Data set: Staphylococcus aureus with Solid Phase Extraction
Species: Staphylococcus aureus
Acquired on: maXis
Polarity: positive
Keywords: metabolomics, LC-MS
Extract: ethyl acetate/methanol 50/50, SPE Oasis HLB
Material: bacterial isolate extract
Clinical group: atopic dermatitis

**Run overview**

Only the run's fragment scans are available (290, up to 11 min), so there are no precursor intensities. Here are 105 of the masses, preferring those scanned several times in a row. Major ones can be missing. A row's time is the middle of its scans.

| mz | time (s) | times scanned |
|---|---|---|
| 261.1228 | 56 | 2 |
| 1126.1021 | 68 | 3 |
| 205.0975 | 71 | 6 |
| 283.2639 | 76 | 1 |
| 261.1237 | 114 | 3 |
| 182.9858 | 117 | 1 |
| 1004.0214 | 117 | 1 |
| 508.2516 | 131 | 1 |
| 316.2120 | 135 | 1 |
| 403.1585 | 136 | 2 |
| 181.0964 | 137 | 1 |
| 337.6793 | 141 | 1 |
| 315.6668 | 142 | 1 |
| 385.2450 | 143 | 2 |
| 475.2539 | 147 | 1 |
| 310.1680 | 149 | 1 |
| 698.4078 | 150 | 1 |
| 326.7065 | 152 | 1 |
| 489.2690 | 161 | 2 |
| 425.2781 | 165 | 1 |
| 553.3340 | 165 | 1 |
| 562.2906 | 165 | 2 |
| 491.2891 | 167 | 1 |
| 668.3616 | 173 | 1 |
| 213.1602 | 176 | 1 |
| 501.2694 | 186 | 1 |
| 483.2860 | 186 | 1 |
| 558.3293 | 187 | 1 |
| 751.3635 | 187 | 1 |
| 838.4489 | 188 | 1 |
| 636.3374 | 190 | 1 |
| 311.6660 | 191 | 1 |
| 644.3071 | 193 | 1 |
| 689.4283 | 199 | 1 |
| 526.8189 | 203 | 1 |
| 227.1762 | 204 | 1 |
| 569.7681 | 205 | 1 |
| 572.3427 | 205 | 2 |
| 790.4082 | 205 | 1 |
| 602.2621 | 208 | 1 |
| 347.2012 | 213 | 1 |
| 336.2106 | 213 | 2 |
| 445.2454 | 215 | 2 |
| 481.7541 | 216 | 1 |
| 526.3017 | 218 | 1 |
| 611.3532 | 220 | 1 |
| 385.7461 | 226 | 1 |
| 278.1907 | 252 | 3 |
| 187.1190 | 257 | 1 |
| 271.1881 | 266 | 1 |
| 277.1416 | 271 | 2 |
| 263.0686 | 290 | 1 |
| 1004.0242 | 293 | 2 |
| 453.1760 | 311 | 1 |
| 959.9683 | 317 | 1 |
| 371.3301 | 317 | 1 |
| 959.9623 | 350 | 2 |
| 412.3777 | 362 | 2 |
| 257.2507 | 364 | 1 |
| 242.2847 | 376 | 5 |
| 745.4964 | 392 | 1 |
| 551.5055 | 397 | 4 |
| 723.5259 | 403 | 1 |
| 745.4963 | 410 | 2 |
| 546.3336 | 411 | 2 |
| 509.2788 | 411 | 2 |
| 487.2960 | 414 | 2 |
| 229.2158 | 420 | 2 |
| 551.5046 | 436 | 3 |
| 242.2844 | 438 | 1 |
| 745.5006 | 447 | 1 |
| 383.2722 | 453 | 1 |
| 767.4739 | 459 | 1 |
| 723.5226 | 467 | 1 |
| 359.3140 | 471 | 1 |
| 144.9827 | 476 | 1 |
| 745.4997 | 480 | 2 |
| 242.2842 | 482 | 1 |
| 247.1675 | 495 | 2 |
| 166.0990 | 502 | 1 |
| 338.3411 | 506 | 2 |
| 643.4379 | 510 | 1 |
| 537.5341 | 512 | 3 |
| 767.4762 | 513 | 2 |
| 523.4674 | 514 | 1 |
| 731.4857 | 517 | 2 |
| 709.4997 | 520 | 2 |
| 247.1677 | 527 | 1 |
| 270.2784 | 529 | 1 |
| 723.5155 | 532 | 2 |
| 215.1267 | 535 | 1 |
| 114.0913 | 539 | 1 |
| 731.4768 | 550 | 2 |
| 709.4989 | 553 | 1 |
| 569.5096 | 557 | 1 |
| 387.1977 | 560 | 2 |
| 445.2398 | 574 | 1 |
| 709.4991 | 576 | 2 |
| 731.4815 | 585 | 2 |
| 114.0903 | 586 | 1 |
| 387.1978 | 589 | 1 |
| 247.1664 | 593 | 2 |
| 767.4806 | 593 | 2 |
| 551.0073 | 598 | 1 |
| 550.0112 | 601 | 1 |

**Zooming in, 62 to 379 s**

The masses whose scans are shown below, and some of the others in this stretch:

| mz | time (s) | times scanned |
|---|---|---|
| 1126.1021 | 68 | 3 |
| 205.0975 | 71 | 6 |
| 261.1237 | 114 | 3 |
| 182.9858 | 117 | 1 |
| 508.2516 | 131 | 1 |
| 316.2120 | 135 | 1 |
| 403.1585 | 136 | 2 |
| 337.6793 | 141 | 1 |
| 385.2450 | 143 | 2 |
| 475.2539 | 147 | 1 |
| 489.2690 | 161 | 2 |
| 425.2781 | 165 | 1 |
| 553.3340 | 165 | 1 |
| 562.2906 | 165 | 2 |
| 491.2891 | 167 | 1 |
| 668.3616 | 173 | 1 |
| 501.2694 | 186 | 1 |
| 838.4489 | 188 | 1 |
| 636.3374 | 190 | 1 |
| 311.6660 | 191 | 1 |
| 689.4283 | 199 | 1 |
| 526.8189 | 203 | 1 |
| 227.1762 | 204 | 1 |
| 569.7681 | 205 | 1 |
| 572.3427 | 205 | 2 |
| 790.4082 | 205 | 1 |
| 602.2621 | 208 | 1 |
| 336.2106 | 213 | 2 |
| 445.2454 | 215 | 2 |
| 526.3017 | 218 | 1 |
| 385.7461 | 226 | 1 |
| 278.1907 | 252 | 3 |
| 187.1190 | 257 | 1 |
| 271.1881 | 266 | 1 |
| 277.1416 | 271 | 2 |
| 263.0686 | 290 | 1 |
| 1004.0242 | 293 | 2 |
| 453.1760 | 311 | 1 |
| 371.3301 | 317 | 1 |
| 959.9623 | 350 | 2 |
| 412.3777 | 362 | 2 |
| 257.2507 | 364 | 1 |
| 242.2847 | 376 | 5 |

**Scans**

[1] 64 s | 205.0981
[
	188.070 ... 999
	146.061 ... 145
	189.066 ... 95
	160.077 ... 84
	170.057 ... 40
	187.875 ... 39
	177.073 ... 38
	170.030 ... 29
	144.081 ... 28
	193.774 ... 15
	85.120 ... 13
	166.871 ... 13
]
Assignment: [M+H]+ of C11H12N2O2, probably Tryptophan, NC(Cc1c[nH]c2ccccc12)C(=O)O. Estimated probability 0.75. Likely class: Indoles and derivatives.
Structure candidates for C11H12N2O2 [M+H]+, most likely first: Tryptophan, NC(Cc1c[nH]c2ccccc12)C(=O)O, p=75%; something else, p=25%
Assigned peaks: 146.061 C9H8NO+; 188.070 C11H10NO2+; 189.066 C10H9N2O2+

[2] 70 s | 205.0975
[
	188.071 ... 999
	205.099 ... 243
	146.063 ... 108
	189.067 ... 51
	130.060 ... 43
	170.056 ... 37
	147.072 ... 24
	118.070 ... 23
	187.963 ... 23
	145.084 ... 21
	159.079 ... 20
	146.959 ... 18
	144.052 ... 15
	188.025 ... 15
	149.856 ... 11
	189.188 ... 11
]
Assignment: [M+H]+ of C11H12N2O2; a weak lead is Tryptophan, NC(Cc1c[nH]c2ccccc12)C(=O)O or something close to it. A better scan would help confirm this. Estimated probability 0.69.
Structure candidates for C11H12N2O2 [M+H]+, most likely first: Tryptophan, NC(Cc1c[nH]c2ccccc12)C(=O)O, p=41%; something else, p=59%
Assigned peaks: 188.071 C11H10NO2+; 189.067 C10H9N2O2+

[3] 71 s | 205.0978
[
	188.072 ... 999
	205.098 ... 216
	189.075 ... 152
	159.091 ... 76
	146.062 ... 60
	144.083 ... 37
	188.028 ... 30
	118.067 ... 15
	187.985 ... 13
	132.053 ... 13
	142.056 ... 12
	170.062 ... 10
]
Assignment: [M+H]+ of C11H12N2O2; a weak lead is Tryptophan, NC(Cc1c[nH]c2ccccc12)C(=O)O or something close to it. A better scan would help confirm this. Estimated probability 0.68.
Structure candidates for C11H12N2O2 [M+H]+, most likely first: Tryptophan, NC(Cc1c[nH]c2ccccc12)C(=O)O, p=41%; something else, p=59%
Assigned peaks: 159.091 C10H11N2+; 188.072 C11H10NO2+; 205.098 C11H13N2O2+ precursor

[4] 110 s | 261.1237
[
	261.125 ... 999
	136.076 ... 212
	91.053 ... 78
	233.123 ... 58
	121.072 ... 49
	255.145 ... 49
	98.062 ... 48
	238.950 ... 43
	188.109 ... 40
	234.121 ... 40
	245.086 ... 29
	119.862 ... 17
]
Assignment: Likely formula C14H16N2O3 ([M+H]+, ion C14H17N2O3+). Estimated probability 0.86.
Assigned peaks: 91.053 C7H7+; 136.076 C8H10NO+; 261.125 C14H17N2O3+ precursor

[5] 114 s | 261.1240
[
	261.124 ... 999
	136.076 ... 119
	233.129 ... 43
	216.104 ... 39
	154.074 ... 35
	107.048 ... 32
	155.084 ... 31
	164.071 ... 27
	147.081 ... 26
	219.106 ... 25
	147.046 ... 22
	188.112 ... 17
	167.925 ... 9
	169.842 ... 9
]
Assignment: [M+H]+ of C14H16N2O3; probably cyclo(tyrosyl-prolyl), O=C1NC(Cc2ccc(O)cc2)C(=O)N2CCCC12 or a near isomer. Estimated probability 0.79. Likely class: Carboxylic acids and derivatives.
Assigned peaks: 107.048 C7H7O+; 136.076 C8H10NO+; 147.081 C10H11O+; 155.084 C12H11+; 164.071 C9H10NO2+; 233.129 C13H17N2O2+; 261.124 C14H17N2O3+ precursor

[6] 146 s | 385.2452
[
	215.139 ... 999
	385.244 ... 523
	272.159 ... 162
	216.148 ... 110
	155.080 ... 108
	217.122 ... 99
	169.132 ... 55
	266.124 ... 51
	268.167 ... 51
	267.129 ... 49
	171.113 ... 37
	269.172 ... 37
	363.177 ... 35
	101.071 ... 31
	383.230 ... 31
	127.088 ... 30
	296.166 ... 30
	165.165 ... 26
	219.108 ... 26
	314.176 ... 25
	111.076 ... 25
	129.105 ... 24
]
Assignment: Likely formula C18H32N4O5 ([M+H]+, ion C18H33N4O5+). A better scan would help confirm this. Estimated probability 0.92.
Structure candidates for C18H32N4O5 [M+H]+, most likely first: CCC(C)C(N)C(=O)NCC(=O)N1CCCC1C(=O)NC(C(=O)O)C(C)C (in silico), p=6%; CC(C)CC(N)C(=O)NCC(=O)N1CCCC1C(=O)NC(C(=O)O)C(C)C (in silico), p=6%; something else, p=88%
Assigned peaks: 155.080 C7H11N2O2+; 169.132 C9H17N2O+; 215.139 C10H19N2O3+; 272.159 C12H22N3O4+; 385.244 C18H33N4O5+ precursor

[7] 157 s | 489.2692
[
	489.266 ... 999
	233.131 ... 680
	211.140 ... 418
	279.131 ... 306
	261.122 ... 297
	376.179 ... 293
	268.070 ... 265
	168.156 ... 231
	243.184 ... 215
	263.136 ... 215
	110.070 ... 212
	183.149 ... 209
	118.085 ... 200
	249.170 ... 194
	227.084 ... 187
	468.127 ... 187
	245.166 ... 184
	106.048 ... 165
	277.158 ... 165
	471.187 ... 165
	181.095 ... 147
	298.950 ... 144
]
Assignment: [M+H]+ of C25H36N4O6; a weak lead is CC(C)CC(N)C(=O)N1CCCC1C(=O)NC(Cc1ccc(O)cc1)C(=O)N1CCCC1C(=O)O or something close to it. A better scan would help confirm this. Estimated probability 0.52.
Structure candidates for C25H36N4O6 [M+H]+, most likely first: CC(C)CC(N)C(=O)N1CCCC1C(=O)NC(Cc1ccc(O)cc1)C(=O)N1CCCC1C(=O)O, p=30%; CCC(C)C(N)C(=O)N1CCCC1C(=O)NC(Cc1ccc(O)cc1)C(=O)N1CCCC1C(=O)O (in silico), p=5%; something else, p=65%
Assigned peaks: 110.070 C5H8N3+; 118.085 C5H12NO2+; 181.095 C9H13N2O2+; 183.149 C10H19N2O+; 211.140 C6H19N4O4+; 227.084 C18H11+; 233.131 C18H17+; 243.184 C16H23N2+; 245.166 C15H21N2O+; 261.122 C14H17N2O3+; 268.070 C14H10N3O3+; 277.158 C20H21O+; 489.266 C25H37N4O6+ precursor

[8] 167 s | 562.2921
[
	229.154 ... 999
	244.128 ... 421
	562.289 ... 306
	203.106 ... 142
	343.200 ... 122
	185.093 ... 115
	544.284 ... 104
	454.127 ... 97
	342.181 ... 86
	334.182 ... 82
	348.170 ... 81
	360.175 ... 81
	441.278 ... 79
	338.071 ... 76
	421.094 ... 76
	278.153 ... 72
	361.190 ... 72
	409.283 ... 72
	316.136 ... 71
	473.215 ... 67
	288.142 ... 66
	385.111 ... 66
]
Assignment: Likely formula C24H43N5O8S ([M+H]+, ion C24H44N5O8S+). A better scan would help confirm this. Estimated probability 0.81.
Assigned peaks: 185.093 C8H13N2O3+; 203.106 C13H15O2+; 229.154 C11H21N2O3+; 244.128 C10H18N3O4+; 316.136 C14H22NO7+; 348.170 C13H26N5O4S+; 361.190 C15H29N4O4S+; 441.278 C23H41N2O4S+; 544.284 C24H42N5O7S+; 562.289 C24H44N5O8S+ precursor

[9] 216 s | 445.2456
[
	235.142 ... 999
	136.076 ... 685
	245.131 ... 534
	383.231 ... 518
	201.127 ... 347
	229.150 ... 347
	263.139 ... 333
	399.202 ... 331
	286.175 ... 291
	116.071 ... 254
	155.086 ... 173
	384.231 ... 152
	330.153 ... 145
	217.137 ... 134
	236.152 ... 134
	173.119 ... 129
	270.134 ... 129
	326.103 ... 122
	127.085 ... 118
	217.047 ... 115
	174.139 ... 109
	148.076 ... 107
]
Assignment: Mass differences fit C2H6O to 399.202. Low-mass fragments fit 116.071 C5H10NO2+.

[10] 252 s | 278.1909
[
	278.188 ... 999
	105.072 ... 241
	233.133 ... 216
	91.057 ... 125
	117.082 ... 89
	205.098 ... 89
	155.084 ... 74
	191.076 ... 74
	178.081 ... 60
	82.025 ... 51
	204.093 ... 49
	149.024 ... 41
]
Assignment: Composition C20H24N+; not identified further.

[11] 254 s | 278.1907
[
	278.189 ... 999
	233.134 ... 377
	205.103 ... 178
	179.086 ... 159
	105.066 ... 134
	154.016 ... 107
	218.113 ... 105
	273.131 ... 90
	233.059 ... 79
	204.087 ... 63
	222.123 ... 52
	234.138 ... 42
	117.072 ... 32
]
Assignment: Composition C20H24N+; not identified further. A better scan would help confirm this. Estimated probability 0.96.
Assigned peaks: 179.086 C14H11+; 205.103 C16H13+; 233.134 C18H17+; 278.189 C20H24N+ precursor

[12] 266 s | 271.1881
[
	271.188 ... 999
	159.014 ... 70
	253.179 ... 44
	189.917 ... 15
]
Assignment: Composition C13H28NaO4+; not identified further. Another ion of the same compound would help confirm this.

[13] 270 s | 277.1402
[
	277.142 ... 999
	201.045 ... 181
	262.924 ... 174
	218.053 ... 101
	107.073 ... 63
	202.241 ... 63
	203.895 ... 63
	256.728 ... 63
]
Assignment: Composition C14H22NaO4+; not identified further. Another ion of the same compound would help confirm this.

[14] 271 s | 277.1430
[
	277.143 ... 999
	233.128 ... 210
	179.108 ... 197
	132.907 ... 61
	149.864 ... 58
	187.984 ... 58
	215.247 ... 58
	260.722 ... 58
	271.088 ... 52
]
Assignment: Composition C14H22NaO4+; not identified further. Another ion of the same compound would help confirm this.

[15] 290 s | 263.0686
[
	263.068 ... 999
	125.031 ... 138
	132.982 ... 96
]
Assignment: Best ion formula, uncertain: C15H12NaO3+. Another ion of the same compound would help confirm this.

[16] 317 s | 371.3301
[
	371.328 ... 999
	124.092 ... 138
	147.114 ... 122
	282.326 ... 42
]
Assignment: Composition C21H43N2O3+; not identified further. A better scan would help confirm this. Estimated probability 0.94.
Assigned peaks: 147.114 C6H15N2O2+; 371.328 C21H43N2O3+ precursor

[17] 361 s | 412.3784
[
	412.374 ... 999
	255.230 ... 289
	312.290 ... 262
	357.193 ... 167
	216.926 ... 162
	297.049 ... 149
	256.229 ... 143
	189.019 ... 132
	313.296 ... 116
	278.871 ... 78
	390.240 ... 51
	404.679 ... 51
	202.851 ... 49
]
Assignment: Composition C25H50NO3+; not identified further. A better scan would help confirm this.

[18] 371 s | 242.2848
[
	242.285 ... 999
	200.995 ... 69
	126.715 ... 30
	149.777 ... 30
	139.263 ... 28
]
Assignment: Composition C16H36N+; not identified further. A better scan would help confirm this.

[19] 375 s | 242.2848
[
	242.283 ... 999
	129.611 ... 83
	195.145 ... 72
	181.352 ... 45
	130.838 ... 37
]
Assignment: Composition C16H36N+; not identified further. A better scan would help confirm this.

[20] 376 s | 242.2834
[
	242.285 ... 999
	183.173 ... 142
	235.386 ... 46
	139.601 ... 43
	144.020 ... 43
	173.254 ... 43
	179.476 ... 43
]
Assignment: Composition C16H36N+; not identified further. A better scan would help confirm this.

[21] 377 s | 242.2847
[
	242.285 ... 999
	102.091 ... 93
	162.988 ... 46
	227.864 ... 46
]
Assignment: Best ion formula, uncertain: C16H36N+.

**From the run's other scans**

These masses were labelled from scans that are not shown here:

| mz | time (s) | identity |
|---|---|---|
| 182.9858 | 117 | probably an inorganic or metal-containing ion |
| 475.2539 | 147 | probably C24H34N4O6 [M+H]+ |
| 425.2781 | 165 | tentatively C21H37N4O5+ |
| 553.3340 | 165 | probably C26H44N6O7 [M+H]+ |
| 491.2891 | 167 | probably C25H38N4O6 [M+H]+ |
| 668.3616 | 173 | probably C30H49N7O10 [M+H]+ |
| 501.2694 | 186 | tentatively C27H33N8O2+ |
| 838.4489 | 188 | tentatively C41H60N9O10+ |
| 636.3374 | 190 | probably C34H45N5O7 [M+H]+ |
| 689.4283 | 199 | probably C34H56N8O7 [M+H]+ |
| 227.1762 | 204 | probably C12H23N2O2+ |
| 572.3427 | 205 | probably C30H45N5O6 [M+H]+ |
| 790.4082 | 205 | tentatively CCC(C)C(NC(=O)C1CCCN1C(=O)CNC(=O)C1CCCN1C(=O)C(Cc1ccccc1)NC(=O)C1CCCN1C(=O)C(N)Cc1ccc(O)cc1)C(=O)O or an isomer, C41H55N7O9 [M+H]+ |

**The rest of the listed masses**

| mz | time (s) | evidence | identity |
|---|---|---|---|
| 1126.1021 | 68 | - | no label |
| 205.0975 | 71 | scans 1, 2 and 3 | likely Tryptophan, C11H12N2O2 [M+H]+ |
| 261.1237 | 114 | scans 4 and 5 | likely cyclo(tyrosyl-prolyl) or an isomer, C14H16N2O3 [M+H]+ |
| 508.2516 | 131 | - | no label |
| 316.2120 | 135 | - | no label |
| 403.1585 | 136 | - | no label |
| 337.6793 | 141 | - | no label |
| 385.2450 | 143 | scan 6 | probably C18H32N4O5 [M+H]+ |
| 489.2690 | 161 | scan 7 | tentatively CC(C)CC(N)C(=O)N1CCCC1C(=O)NC(Cc1ccc(O)cc1)C(=O)N1CCCC1C(=O)O or an isomer, C25H36N4O6 [M+H]+ |
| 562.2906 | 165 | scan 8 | probably C24H43N5O8S [M+H]+ |
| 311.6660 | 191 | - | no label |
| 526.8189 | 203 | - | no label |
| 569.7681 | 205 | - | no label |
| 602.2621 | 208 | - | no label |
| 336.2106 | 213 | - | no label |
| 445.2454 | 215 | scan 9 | no label |
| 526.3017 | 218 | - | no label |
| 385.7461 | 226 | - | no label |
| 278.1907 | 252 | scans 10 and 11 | probably C20H24N+ |
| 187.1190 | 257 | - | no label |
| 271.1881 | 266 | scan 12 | probably C13H28NaO4+ |
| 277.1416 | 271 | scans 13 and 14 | probably C14H22NaO4+ |
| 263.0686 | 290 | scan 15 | tentatively C15H12NaO3+ |
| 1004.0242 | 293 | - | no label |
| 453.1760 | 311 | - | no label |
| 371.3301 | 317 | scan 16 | probably C21H43N2O3+ |
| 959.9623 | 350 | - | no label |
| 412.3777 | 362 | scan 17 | probably C25H50NO3+ |
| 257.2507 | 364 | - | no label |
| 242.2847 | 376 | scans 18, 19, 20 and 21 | probably C16H36N+ |